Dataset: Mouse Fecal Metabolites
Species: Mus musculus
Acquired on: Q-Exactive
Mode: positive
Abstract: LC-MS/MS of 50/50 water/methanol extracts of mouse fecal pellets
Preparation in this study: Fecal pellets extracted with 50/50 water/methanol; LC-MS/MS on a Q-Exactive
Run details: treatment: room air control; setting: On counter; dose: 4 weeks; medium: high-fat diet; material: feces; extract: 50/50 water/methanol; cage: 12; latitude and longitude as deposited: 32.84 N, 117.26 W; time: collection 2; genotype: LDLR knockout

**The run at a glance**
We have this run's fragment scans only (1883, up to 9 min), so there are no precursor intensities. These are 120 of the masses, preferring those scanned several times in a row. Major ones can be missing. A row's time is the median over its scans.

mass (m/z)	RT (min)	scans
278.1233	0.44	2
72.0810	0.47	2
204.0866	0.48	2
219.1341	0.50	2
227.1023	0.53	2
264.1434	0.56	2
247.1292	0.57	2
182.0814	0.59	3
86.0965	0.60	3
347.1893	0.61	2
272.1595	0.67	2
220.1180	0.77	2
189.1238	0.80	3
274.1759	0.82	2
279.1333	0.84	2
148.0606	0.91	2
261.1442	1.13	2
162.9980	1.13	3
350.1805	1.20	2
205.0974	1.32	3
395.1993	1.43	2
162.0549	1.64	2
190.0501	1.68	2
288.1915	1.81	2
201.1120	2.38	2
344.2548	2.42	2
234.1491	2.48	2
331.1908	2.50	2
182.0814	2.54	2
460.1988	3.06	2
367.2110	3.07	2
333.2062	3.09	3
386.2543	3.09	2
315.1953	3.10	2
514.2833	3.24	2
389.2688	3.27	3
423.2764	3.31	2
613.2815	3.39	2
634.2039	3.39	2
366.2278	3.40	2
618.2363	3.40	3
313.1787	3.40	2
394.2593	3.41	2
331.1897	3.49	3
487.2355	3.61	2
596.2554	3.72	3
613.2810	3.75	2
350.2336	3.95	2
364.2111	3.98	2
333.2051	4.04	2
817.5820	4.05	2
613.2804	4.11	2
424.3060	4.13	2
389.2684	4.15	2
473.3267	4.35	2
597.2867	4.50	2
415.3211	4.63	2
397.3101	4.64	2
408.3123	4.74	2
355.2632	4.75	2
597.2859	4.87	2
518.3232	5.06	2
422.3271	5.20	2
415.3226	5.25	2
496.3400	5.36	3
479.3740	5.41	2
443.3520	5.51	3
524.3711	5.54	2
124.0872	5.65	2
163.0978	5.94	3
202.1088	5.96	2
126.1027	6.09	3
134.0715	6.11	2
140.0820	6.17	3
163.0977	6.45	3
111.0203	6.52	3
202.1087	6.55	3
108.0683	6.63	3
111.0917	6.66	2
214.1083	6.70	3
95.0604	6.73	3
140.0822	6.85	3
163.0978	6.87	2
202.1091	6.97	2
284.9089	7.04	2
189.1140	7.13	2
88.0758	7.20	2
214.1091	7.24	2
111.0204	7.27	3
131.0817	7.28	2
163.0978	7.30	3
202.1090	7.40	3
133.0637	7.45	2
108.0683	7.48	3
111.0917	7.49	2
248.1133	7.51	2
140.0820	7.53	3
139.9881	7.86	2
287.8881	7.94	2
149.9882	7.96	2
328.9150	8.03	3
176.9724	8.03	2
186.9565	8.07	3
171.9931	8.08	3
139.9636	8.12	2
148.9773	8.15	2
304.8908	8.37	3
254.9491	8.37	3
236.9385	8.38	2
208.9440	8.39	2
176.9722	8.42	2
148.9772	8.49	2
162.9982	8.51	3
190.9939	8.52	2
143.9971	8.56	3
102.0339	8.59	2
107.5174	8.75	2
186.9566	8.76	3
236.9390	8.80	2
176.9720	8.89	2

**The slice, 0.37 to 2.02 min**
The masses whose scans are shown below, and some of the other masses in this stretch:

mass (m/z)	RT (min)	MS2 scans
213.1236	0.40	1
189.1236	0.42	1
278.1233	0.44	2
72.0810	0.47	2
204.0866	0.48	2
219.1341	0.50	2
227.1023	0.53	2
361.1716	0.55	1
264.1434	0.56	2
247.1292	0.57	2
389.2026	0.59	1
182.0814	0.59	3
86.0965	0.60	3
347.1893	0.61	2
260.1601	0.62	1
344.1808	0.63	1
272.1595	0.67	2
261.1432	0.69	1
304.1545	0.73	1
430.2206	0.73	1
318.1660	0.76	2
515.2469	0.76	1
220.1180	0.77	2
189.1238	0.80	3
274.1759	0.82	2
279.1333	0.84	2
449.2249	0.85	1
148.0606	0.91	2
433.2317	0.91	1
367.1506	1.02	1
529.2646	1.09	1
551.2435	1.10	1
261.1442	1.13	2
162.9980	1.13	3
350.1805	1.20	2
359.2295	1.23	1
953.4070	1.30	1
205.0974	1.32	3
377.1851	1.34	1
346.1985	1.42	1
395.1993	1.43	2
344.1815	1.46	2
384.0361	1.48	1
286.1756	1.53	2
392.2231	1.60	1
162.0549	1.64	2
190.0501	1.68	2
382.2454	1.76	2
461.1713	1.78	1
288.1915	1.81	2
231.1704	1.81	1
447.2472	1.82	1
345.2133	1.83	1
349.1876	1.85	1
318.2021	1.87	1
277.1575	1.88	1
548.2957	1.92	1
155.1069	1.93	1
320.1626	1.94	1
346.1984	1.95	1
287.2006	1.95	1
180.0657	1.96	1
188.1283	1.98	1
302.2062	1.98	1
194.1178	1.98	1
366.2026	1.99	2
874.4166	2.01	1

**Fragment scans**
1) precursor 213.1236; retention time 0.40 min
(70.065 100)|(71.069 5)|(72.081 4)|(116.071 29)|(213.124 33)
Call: Ion formula C10H17N2O3+; adduct and structure open. Estimated probability 1.00. Class: Carboxylic acids and derivatives.
Peaks:
213.124: C10H17N2O3+ (precursor)
116.071: C5H10NO2+ (loss of C5H7NO)
70.065: C4H8N+ (loss of C6H9NO3)

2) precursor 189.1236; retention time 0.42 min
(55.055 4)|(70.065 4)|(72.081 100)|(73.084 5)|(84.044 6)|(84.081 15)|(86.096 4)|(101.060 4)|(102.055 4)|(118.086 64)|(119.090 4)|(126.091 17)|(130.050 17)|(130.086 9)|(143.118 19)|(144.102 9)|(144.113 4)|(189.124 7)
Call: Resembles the [M+H]+ spectrum of Gly-Val (CC(C)C(NC(=O)CN)C(=O)O, m/z 175.1077); the precursor differs by +CH2. Formula C8H16N2O3, [M+H]+. The formula is firmer than the structure.
Peaks:
189.124: C8H17N2O3+ (precursor)
144.102: C7H14NO2+ (loss of CH3NO)
143.118: C7H15N2O+ (loss of CH2O2)
130.086: C6H12NO2+ (loss of C2H5NO)
118.086: C5H12NO2+ (loss of C3H5NO)
101.060: C5H9O2+ (loss of C3H8N2O)
86.096: C5H12N+ (loss of C3H5NO3)
84.081: C5H10N+ (loss of C3H7NO3)
84.044: C4H6NO+ (loss of C4H11NO2)
72.081: C4H10N+ (loss of C4H7NO3)
70.065: C4H8N+ (loss of C4H9NO3)
55.055: C4H7+ (loss of C4H10N2O3)

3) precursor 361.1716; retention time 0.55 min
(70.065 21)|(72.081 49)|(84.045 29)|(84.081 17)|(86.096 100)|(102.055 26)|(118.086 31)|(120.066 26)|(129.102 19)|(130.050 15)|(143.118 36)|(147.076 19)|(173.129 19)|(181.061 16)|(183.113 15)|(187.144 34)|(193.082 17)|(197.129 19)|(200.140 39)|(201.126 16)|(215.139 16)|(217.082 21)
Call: C14H25N4O7+; most likely C14H24N4O7 as [M+H]+. No structure assigned. Estimated probability 0.92.
Peaks:
217.082: C8H13N2O5+ (loss of C6H12N2O2)
215.139: C10H19N2O3+ (loss of C4H6N2O4)
201.126: C12H15N3+•
200.140: C9H18N3O2+ (loss of C5H7NO5)
197.129: C10H17N2O2+ (loss of C4H8N2O5)
193.082: C6H13N2O5+ (loss of C8H12N2O2)
187.144: C9H19N2O2+ (loss of C5H6N2O5)
183.113: C9H15N2O2+ (loss of C5H10N2O5)
181.061: C8H9N2O3+ (loss of C6H16N2O4)
173.129: C8H17N2O2+ (loss of C6H8N2O5)
147.076: C5H11N2O3+
143.118: C7H15N2O+
130.050: C5H8NO3+
129.102: C6H13N2O+
120.066: C4H10NO3+
118.086: C5H12NO2+
102.055: C4H8NO2+
86.096: C5H12N+
84.081: C5H10N+
84.045: C4H6NO+
72.081: C4H10N+
70.065: C4H8N+

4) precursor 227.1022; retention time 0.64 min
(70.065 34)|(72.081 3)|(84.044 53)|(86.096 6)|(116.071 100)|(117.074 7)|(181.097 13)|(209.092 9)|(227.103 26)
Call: [M+H]+ of PyroGlu-Pro (C10H14N2O4); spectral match. N1(C(=O)C2CCC(=O)N2)CCCC1C(=O)O.
Peaks:
227.103: C10H15N2O4+ (precursor)
209.092: C10H13N2O3+ (loss of H2O)
181.097: C9H13N2O2+ (loss of CH2O2)
116.071: C5H10NO2+ (loss of C5H5NO2)
86.096: C5H12N+ (loss of C5H3NO4)
84.044: C4H6NO+ (piece *C1CCC(=O)N1)
72.081: C4H10N+ (loss of C6H5NO4)
70.065: C4H8N+ pyrrolinium (proline/pyrrolidine immonium)

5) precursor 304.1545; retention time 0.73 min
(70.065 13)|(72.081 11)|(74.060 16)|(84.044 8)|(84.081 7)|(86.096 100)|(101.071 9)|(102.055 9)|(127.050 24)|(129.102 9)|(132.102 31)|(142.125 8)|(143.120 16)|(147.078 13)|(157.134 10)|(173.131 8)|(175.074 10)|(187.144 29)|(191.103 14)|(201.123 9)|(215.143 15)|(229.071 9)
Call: By mass alone: 102.055 C4H8NO2+, 101.071 C4H9N2O+, 86.096 C5H12N+, 84.081 C5H10N+, 84.044 C4H6NO+, 74.060 C3H8NO+, 72.081 C4H10N+, 70.065 C4H8N+. Often a marker: 86.096 (leucine or isoleucine immonium); isomers are possible.

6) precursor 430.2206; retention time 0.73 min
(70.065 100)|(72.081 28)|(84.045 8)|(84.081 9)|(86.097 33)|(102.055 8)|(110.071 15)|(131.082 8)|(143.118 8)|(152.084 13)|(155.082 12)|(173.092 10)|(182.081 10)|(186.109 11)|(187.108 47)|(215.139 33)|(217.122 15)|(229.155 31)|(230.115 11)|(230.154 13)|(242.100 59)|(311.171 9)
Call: By mass alone: 143.118 C7H15N2O+, 131.082 C5H11N2O2+, 102.055 C4H8NO2+, 86.097 C5H12N+, 84.081 C5H10N+, 84.045 C4H6NO+, 72.081 C4H10N+, 70.065 C4H8N+. Often a marker: 86.097 (leucine or isoleucine immonium), 70.065 (proline immonium); isomers are possible.

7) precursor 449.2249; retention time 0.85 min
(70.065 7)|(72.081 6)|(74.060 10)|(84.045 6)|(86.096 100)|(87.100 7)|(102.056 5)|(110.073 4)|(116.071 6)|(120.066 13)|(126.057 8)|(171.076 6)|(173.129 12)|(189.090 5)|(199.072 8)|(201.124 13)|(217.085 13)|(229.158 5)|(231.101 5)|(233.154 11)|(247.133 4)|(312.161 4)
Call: C18H33N4O9+; most likely C18H32N4O9 as [M+H]+. No structure assigned. Estimated probability 0.95. Class: Polypeptides.
Peaks:
233.154: C15H21O2+
231.101: C14H15O3+
229.158: C16H21O+
217.085: C13H13O3+
201.124: C9H17N2O3+
199.072: C8H11N2O4+
173.129: C8H17N2O2+
171.076: C7H11N2O3+
120.066: C4H10NO3+
116.071: C5H10NO2+
86.096: C5H12N+
84.045: C4H6NO+
74.060: C3H8NO+
72.081: C4H10N+
70.065: C4H8N+
Chance of each structure for C18H32N4O9 [M+H]+:
CCC(C)C(NC(=O)C(CO)NC(=O)C(N)CCC(=O)O)C(=O)NC(C(=O)O)C(C)O (in silico) (0.09)
CC(C)CC(NC(=O)C(CO)NC(=O)C(N)CCC(=O)O)C(=O)NC(C(=O)O)C(C)O (in silico) (0.03)
not listed (0.88)

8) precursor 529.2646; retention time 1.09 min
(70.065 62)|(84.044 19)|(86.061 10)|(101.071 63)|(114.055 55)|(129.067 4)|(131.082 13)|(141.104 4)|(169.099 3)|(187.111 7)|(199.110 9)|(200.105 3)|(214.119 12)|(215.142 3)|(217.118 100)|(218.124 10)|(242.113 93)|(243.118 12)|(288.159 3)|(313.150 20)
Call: C22H37N6O9+; most likely C22H36N6O9 as [M+H]+. No structure assigned. Estimated probability 0.96.
Peaks:
242.113: C10H16N3O4+
214.119: C9H16N3O3+
187.111: C13H15O+
131.082: C5H11N2O2+
114.055: C5H8NO2+
101.071: C4H9N2O+
86.061: C4H8NO+
84.044: C4H6NO+
70.065: C4H8N+

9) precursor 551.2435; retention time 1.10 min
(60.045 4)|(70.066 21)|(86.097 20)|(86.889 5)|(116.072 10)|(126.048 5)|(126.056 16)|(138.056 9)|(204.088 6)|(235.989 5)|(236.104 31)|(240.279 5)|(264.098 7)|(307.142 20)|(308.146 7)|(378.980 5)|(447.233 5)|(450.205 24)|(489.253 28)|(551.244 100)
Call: Elutes with scan 8, and together they fit one molecule, C22H36N6O9, as [M+H]+ there and [M+Na]+ here. So this ion is probably C22H36N6NaO9+.
Peaks:
551.244: C22H36N6NaO9+ (precursor)
204.088: C9H10N5O+
126.056: C6H8NO2+
116.072: C5H10NO2+
86.097: C5H12N+
70.066: C4H8N+
60.045: C2H6NO+

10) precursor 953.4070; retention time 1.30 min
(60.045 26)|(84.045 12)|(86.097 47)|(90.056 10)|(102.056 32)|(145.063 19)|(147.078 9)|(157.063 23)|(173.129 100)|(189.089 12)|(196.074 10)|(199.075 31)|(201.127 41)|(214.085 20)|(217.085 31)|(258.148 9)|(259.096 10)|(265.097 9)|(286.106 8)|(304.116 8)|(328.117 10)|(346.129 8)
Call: By mass alone: 90.056 C3H8NO2+, 86.097 C5H12N+, 84.045 C4H6NO+, 60.045 C2H6NO+. Often a marker: 86.097 (leucine or isoleucine immonium); isomers are possible.

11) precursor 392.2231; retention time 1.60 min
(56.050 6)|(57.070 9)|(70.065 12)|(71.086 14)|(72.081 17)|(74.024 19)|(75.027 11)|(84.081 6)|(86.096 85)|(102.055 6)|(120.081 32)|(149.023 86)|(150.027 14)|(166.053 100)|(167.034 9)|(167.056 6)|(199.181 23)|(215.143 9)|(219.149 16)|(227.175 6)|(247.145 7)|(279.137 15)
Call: C17H34N3O5S+; most likely C17H33N3O5S as [M+H]+. No structure assigned. Estimated probability 0.94. Class: Polypeptides.
Peaks:
279.137: C11H23N2O4S+ (loss of C6H11NO)
247.145: C14H19N2O2+
227.175: C12H23N2O2+ (loss of C5H11NO3S)
215.143: C15H19O+
199.181: C11H23N2O+ (loss of C6H11NO4S)
167.034: C8H7O4+
166.053: C5H12NO3S+
149.023: C8H5O3+
120.081: C8H10N+
102.055: C4H8NO2+
86.096: C5H12N+
84.081: C5H10N+
75.027: C3H7S+
74.024: C2H4NO2+
72.081: C4H10N+
71.086: C5H11+
70.065: C4H8N+
57.070: C4H9+
56.050: C3H6N+

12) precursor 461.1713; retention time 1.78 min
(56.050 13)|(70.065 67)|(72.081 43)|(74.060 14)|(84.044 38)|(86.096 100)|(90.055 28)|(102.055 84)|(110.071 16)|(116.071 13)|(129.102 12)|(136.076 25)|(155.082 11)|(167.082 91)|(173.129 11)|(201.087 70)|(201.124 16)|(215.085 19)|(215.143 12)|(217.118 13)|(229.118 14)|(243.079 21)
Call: C18H29N4O8S+; most likely C18H28N4O8S as [M+H]+. No structure assigned. Estimated probability 0.86.
Peaks:
229.118: C10H17N2O4+
217.118: C9H17N2O4+
215.143: C15H19O+
201.124: C9H17N2O3+
201.087: C8H13N2O4+
173.129: C8H17N2O2+
167.082: C8H11N2O2+
155.082: C7H11N2O2+
136.076: C8H10NO+
129.102: C6H13N2O+
116.071: C5H10NO2+
110.071: C5H8N3+
102.055: C4H8NO2+
90.055: C3H8NO2+
86.096: C5H12N+
84.044: C4H6NO+
74.060: C3H8NO+
72.081: C4H10N+
70.065: C4H8N+
56.050: C3H6N+
Chance of each structure for C18H28N4O8S [M+H]+:
CSCCC(NC(=O)C1CCC(=O)N1)C(=O)NC(CCC(=O)O)C(=O)NC(C)C(=O)O (in silico) (0.13)
not listed (0.87)

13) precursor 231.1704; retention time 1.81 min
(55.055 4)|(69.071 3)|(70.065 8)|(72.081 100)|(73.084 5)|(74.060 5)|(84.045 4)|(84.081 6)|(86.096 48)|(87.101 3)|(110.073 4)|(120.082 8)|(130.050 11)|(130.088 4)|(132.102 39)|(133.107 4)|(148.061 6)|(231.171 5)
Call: C11H23N2O3+; most likely C11H22N2O3 as [M+H]+. No structure assigned. Estimated probability 0.94. Class: Carboxylic acids and derivatives.
Peaks:
231.171: C11H23N2O3+ (precursor)
132.102: C6H14NO2+ (loss of C5H9NO)
130.050: C5H8NO3+ (loss of C6H15N)
86.096: C5H12N+ (loss of C6H11NO3)
84.081: C5H10N+ (loss of C6H13NO3)
74.060: C3H8NO+ (loss of C8H15NO2)
72.081: C4H10N+ (loss of C7H13NO3)
70.065: C4H8N+ (loss of C7H15NO3)
Chance of each structure for C11H22N2O3 [M+H]+:
Valylleucine, CC(C)CC(NC(=O)C(N)C(C)C)C(=O)O (0.08)
ValylIsoleucine, CCC(C)C(NC(=O)C(N)C(C)C)C(=O)O (0.05)
not listed (0.87)

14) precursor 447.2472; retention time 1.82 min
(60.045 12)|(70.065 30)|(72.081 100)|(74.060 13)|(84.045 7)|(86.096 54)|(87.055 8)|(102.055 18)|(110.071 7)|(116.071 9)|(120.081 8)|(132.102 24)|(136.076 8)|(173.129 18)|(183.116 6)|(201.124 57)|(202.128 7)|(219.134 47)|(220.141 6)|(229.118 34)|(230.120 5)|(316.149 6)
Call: C19H35N4O8+; most likely C19H34N4O8 as [M+H]+. No structure assigned. Estimated probability 0.96.
Peaks:
316.149: C13H22N3O6+ (loss of C6H13NO2)
229.118: C10H17N2O4+
219.134: C9H19N2O4+
201.124: C9H17N2O3+
183.116: C14H15+
173.129: C8H17N2O2+
136.076: C8H10NO+
132.102: C6H14NO2+
120.081: C8H10N+
116.071: C5H10NO2+
110.071: C5H8N3+
102.055: C4H8NO2+
87.055: C3H7N2O+
86.096: C5H12N+
84.045: C4H6NO+
74.060: C3H8NO+
72.081: C4H10N+
70.065: C4H8N+
60.045: C2H6NO+
Chance of each structure for C19H34N4O8 [M+H]+:
CC(C)CC(NC(=O)C(CO)NC(=O)C(CCC(=O)O)NC(=O)C(N)C(C)C)C(=O)O (in silico) (0.19)
not listed (0.81)

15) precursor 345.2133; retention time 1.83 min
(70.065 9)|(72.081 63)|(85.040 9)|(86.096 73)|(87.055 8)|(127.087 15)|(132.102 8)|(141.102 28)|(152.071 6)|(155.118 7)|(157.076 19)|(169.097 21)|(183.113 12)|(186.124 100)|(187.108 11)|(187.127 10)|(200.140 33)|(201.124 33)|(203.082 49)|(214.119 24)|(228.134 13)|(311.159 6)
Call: C15H29N4O5+; most likely C15H28N4O5 as [M+H]+. No structure assigned. Estimated probability 0.97. Class: Polypeptides.
Peaks:
228.134: C10H18N3O3+ (loss of C5H11NO2)
214.119: C9H16N3O3+ (loss of C6H13NO2)
201.124: C9H17N2O3+ (loss of C6H12N2O2)
200.140: C9H18N3O2+ (loss of C6H11NO3)
187.108: C8H15N2O3+ (loss of C7H14N2O2)
186.124: C8H16N3O2+ (loss of C7H13NO3)
183.113: C9H15N2O2+ (loss of C6H14N2O3)
169.097: C8H13N2O2+ (loss of C7H16N2O3)
157.076: C10H9N2+
155.118: C8H15N2O+ (loss of C7H14N2O4)
152.071: C8H10NO2+ (loss of C7H19N3O3)
141.102: C7H13N2O+
132.102: C6H14NO2+
127.087: C6H11N2O+
87.055: C3H7N2O+
86.096: C5H12N+
85.040: C3H5N2O+
72.081: C4H10N+
70.065: C4H8N+
Chance of each structure for C15H28N4O5 [M+H]+:
Leu-Asn-Val, CC(C)CC(N)C(=O)NC(CC(N)=O)C(=O)NC(C(=O)O)C(C)C (0.11)
Ile-Asn-Val, CCC(C)C(N)C(=O)NC(CC(N)=O)C(=O)NC(C(=O)O)C(C)C (0.10)
not listed (0.79)

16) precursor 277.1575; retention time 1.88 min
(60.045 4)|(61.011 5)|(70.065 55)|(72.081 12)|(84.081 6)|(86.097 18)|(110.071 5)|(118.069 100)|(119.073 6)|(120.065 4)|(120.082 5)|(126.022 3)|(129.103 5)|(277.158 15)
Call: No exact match. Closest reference: Met-Leu, CSCCC(N)C(=O)NC(CC(C)C)C(=O)O ([M+H]+ 263.1424), shifted by +14.0157 (+CH2). So [M+H]+ of C12H24N2O3S. Likely change: one more CH2 (methylated form or homolog). Treat the relationship as a lead only.
Peaks:
277.158: C12H25N2O3S+ (precursor)
118.069: C5H12NS+ (loss of C7H13NO3)
86.097: C5H12N+ (loss of C7H13NO3S)
84.081: C5H10N+ (loss of C7H15NO3S)
70.065: C4H8N+
61.011: C2H5S+

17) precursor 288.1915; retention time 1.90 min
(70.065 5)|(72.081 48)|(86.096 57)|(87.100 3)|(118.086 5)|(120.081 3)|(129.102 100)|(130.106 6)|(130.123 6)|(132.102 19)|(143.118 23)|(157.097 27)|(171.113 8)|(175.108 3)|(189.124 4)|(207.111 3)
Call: C13H26N3O4+; most likely C13H25N3O4 as [M+H]+. No structure assigned. Estimated probability 0.97. Class: Carboxylic acids and derivatives.
Peaks:
189.124: C8H17N2O3+ (loss of C5H9NO)
171.113: C8H15N2O2+ (loss of C5H11NO2)
157.097: C7H13N2O2+ (loss of C6H13NO2)
143.118: C7H15N2O+ (loss of C6H11NO3)
132.102: C6H14NO2+ (loss of C7H12N2O2)
130.123: C7H16NO+ (loss of C6H10N2O3)
129.102: C6H13N2O+ (loss of C7H13NO3)
118.086: C5H12NO2+ (loss of C8H14N2O2)
86.096: C5H12N+
72.081: C4H10N+
70.065: C4H8N+
Chance of each structure for C13H25N3O4 [M+H]+:
Gly-Val-Leu, CC(C)CC(NC(=O)C(NC(=O)CN)C(C)C)C(=O)O (0.32)
Gly-Val-Ile, CCC(C)C(NC(=O)C(NC(=O)CN)C(C)C)C(=O)O (0.07)
not listed (0.61)

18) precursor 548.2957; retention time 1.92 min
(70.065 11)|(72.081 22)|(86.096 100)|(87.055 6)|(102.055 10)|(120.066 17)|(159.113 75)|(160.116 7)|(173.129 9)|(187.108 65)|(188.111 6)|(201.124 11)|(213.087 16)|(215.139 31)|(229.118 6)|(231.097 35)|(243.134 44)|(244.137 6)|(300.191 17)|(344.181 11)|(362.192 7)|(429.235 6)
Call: C23H42N5O10+; most likely C23H41N5O10 as [M+H]+. No structure assigned. Estimated probability 0.93. Class: Carboxylic acids and derivatives.
Peaks:
429.235: C19H33N4O7+ (loss of C4H9NO3)
362.192: C15H28N3O7+ (loss of C8H14N2O3)
344.181: C15H26N3O6+
300.191: C14H26N3O4+
243.134: C11H19N2O4+
231.097: C9H15N2O5+
229.118: C10H17N2O4+
215.139: C10H19N2O3+
213.087: C9H13N2O4+
201.124: C9H17N2O3+
187.108: C8H15N2O3+
173.129: C8H17N2O2+
159.113: C7H15N2O2+
120.066: C4H10NO3+
102.055: C4H8NO2+
87.055: C3H7N2O+
86.096: C5H12N+
72.081: C4H10N+
70.065: C4H8N+
Chance of each structure for C23H41N5O10 [M+H]+:
CC(C)CC(NC(=O)C(NC(=O)C(N)CO)C(C)C)C(=O)NC(CCC(=O)O)C(=O)NC(C(=O)O)C(C)O (in silico) (0.14)
not listed (0.86)

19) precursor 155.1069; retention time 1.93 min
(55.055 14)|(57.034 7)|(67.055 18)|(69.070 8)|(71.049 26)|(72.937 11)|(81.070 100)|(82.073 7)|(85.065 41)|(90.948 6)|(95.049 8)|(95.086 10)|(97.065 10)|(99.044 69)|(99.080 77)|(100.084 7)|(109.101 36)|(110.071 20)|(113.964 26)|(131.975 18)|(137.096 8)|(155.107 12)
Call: Ion formula C9H15O2+; adduct and structure open. Estimated probability 1.00.
Peaks:
155.107: C9H15O2+ (precursor)
137.096: C9H13O+ (loss of H2O)
109.101: C8H13+ (loss of CH2O2)
99.080: C6H11O+ (loss of C3H4O)
99.044: C5H7O2+ (loss of C4H8)
97.065: C6H9O+ (loss of C3H6O)
95.086: C7H11+ (loss of C2H4O2)
95.049: C6H7O+ (loss of C3H8O)
85.065: C5H9O+ (loss of C4H6O)
81.070: C6H9+ (loss of C3H6O2)
71.049: C4H7O+ (loss of C5H8O)
69.070: C5H9+ (loss of C4H6O2)
67.055: C5H7+ (loss of C4H8O2)
57.034: C3H5O+ (loss of C6H10O)
55.055: C4H7+ (loss of C5H8O2)

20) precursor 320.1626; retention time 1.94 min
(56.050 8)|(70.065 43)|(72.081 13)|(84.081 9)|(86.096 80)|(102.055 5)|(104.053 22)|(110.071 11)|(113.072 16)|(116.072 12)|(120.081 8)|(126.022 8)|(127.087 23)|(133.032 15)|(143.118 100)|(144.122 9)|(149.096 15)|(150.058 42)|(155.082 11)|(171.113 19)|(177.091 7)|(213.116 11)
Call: C13H26N3O4S+; most likely C13H25N3O4S as [M+H]+. No structure assigned. Estimated probability 0.95.
Peaks:
177.091: C11H13O2+
171.113: C8H15N2O2+ (loss of C5H11NO2S)
155.082: C7H11N2O2+ (loss of C6H15NO2S)
150.058: C5H12NO2S+ (loss of C8H14N2O2)
149.096: C10H13O+
143.118: C7H15N2O+ (loss of C6H11NO3S)
133.032: C5H9O2S+ (loss of C8H17N3O2)
127.087: C6H11N2O+ (loss of C7H15NO3S)
126.022: C2H8NO3S+ (loss of C11H18N2O)
120.081: C8H10N+
110.071: C5H8N3+
104.053: C4H10NS+
102.055: C4H8NO2+
86.096: C5H12N+
84.081: C5H10N+
72.081: C4H10N+
70.065: C4H8N+
56.050: C3H6N+
Chance of each structure for C13H25N3O4S [M+H]+:
Gly-Ile-Met, CCC(C)C(NC(=O)CN)C(=O)NC(CCSC)C(=O)O (0.17)
not listed (0.83)

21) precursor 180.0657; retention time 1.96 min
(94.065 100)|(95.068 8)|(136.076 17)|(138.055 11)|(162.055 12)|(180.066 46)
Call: Neutral formula C9H9NO3 ([M+H]+); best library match 4-Acetamidobenzoic acid, SMILES CC(=O)Nc1ccc(C(=O)O)cc1. Class: Benzenoids > Benzene and substituted derivatives.
Peaks:
180.066: C9H10NO3+ (precursor)
162.055: C9H8NO2+ (loss of H2O)
138.055: C7H8NO2+ (loss of C2H2O)
136.076: C8H10NO+ (loss of CO2)
94.065: C6H8N+ (loss of C3H2O3)

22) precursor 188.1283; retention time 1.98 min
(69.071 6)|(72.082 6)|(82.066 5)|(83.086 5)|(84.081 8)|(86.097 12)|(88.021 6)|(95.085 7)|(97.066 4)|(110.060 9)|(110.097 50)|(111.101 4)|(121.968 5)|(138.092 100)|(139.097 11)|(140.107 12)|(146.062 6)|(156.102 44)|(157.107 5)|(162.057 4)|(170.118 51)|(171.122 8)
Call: C9H18NO3+; most likely C9H17NO3 as [M+H]+. No structure assigned. Estimated probability 0.98.
Peaks:
170.118: C9H16NO2+ (loss of H2O)
156.102: C8H14NO2+ (loss of CH4O)
140.107: C8H14NO+ (loss of CH4O2)
138.092: C8H12NO+
110.097: C7H12N+ (loss of C2H6O3)
110.060: C6H8NO+
97.066: C6H9O+ (loss of C3H9NO2)
95.085: C7H11+ (loss of C2H7NO3)
86.097: C5H12N+ (loss of C4H6O3)
84.081: C5H10N+ (loss of C4H8O3)
83.086: C6H11+ (loss of C3H7NO3)
82.066: C5H8N+ (loss of C4H10O3)
72.082: C4H10N+ (loss of C5H8O3)
69.071: C5H9+ (loss of C4H9NO3)

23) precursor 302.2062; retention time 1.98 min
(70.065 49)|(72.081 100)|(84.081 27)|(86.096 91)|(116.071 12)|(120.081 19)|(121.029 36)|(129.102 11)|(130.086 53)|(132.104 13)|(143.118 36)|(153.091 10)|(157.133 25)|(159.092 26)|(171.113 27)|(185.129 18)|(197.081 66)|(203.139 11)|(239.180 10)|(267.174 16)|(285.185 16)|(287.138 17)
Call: C14H28N3O4+; most likely C14H27N3O4 as [M+H]+. No structure assigned. Estimated probability 0.92.
Peaks:
203.139: C9H19N2O3+ (loss of C5H9NO)
185.129: C9H17N2O2+ (loss of C5H11NO2)
171.113: C8H15N2O2+ (loss of C6H13NO2)
159.092: C10H11N2+
157.133: C8H17N2O+ (loss of C6H11NO3)
153.091: C9H13O2+ (loss of C5H15N3O2)
143.118: C7H15N2O+ (loss of C7H13NO3)
130.086: C6H12NO2+ (loss of C8H16N2O2)
129.102: C6H13N2O+ (loss of C8H15NO3)
121.029: C7H5O2+
120.081: C8H10N+
116.071: C5H10NO2+ (loss of C9H18N2O2)
86.096: C5H12N+
84.081: C5H10N+
72.081: C4H10N+
70.065: C4H8N+

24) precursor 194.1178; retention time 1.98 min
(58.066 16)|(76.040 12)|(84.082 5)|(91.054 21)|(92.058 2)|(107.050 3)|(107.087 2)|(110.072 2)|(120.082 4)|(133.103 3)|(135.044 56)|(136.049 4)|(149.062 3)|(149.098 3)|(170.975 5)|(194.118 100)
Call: Ion formula C11H16NO2+; adduct and structure open. Estimated probability 1.00.
Peaks:
194.118: C11H16NO2+ (precursor)
135.044: C8H7O2+ (loss of C3H9N)
91.054: C7H7+ (loss of C4H9NO2)
84.082: C5H10N+ (loss of C6H6O2)
76.040: C2H6NO2+ (loss of C9H10)
58.066: C3H8N+ (loss of C8H8O2)

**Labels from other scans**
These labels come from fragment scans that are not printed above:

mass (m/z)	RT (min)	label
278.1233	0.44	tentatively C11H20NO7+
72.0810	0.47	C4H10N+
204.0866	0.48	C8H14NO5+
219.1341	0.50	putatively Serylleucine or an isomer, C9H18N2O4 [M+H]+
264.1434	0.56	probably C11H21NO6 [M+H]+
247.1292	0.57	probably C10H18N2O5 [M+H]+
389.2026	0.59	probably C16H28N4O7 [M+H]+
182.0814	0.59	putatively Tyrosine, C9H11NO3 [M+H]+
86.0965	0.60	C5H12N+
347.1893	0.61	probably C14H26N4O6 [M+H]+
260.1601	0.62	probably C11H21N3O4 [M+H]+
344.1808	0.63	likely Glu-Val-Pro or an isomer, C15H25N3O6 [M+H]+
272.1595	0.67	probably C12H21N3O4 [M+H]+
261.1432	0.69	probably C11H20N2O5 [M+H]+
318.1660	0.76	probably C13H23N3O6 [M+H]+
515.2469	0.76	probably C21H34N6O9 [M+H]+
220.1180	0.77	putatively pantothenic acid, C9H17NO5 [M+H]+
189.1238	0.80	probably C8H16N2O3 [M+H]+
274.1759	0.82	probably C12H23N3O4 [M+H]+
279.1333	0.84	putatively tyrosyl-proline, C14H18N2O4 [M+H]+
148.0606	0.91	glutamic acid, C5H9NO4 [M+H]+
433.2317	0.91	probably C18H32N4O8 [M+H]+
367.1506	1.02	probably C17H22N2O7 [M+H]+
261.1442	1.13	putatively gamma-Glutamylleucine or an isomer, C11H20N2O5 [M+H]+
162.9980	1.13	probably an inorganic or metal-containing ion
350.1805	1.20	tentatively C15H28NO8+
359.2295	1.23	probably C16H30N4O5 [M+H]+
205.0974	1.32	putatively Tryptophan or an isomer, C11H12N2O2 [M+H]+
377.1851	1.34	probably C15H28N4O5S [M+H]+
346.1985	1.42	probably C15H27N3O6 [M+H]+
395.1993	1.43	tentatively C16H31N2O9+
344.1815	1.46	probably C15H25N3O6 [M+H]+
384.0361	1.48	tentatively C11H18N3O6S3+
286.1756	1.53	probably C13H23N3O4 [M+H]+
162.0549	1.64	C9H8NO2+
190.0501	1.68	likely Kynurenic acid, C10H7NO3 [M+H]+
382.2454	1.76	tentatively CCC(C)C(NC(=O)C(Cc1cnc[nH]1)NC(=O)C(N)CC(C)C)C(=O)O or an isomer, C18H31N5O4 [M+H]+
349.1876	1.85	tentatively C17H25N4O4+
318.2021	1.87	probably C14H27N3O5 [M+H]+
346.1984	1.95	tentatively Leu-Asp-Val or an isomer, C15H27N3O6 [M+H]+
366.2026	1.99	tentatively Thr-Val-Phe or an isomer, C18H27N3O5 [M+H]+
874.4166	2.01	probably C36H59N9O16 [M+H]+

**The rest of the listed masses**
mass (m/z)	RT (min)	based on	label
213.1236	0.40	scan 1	C10H17N2O3+
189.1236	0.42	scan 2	probably C8H16N2O3 [M+H]+
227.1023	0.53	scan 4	putatively PyroGlu-Pro, C10H14N2O4 [M+H]+
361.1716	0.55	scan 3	probably C14H24N4O7 [M+H]+
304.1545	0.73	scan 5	unassigned
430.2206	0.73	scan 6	unassigned
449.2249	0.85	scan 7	probably C18H32N4O9 [M+H]+
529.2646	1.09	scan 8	probably C22H36N6O9 [M+H]+
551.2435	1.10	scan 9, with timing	probably [M+Na]+ of the molecule that gives 529.2646 (C22H36N6O9)
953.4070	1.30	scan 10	unassigned
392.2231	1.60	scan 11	probably C17H33N3O5S [M+H]+
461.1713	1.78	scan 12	probably C18H28N4O8S [M+H]+
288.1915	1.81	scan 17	probably C13H25N3O4 [M+H]+
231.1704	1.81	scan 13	probably C11H22N2O3 [M+H]+
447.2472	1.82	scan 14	probably C19H34N4O8 [M+H]+
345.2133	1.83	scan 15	probably C15H28N4O5 [M+H]+
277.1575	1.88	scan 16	probably C12H24N2O3S [M+H]+
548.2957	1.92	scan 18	probably C23H41N5O10 [M+H]+
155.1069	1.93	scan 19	C9H15O2+
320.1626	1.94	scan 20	probably C13H25N3O4S [M+H]+
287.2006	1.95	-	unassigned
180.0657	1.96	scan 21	putatively 4-Acetamidobenzoic acid, C9H9NO3 [M+H]+
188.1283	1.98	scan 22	probably C9H17NO3 [M+H]+
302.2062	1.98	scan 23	probably C14H27N3O4 [M+H]+
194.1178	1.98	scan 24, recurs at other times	C11H16NO2+ (perhaps background, or a peak's tail)

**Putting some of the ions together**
- At 1.09 min, 2 masses probably come from one molecule, C22H36N6O9: 529.2646 [M+H]+ and 551.2435 [M+Na]+.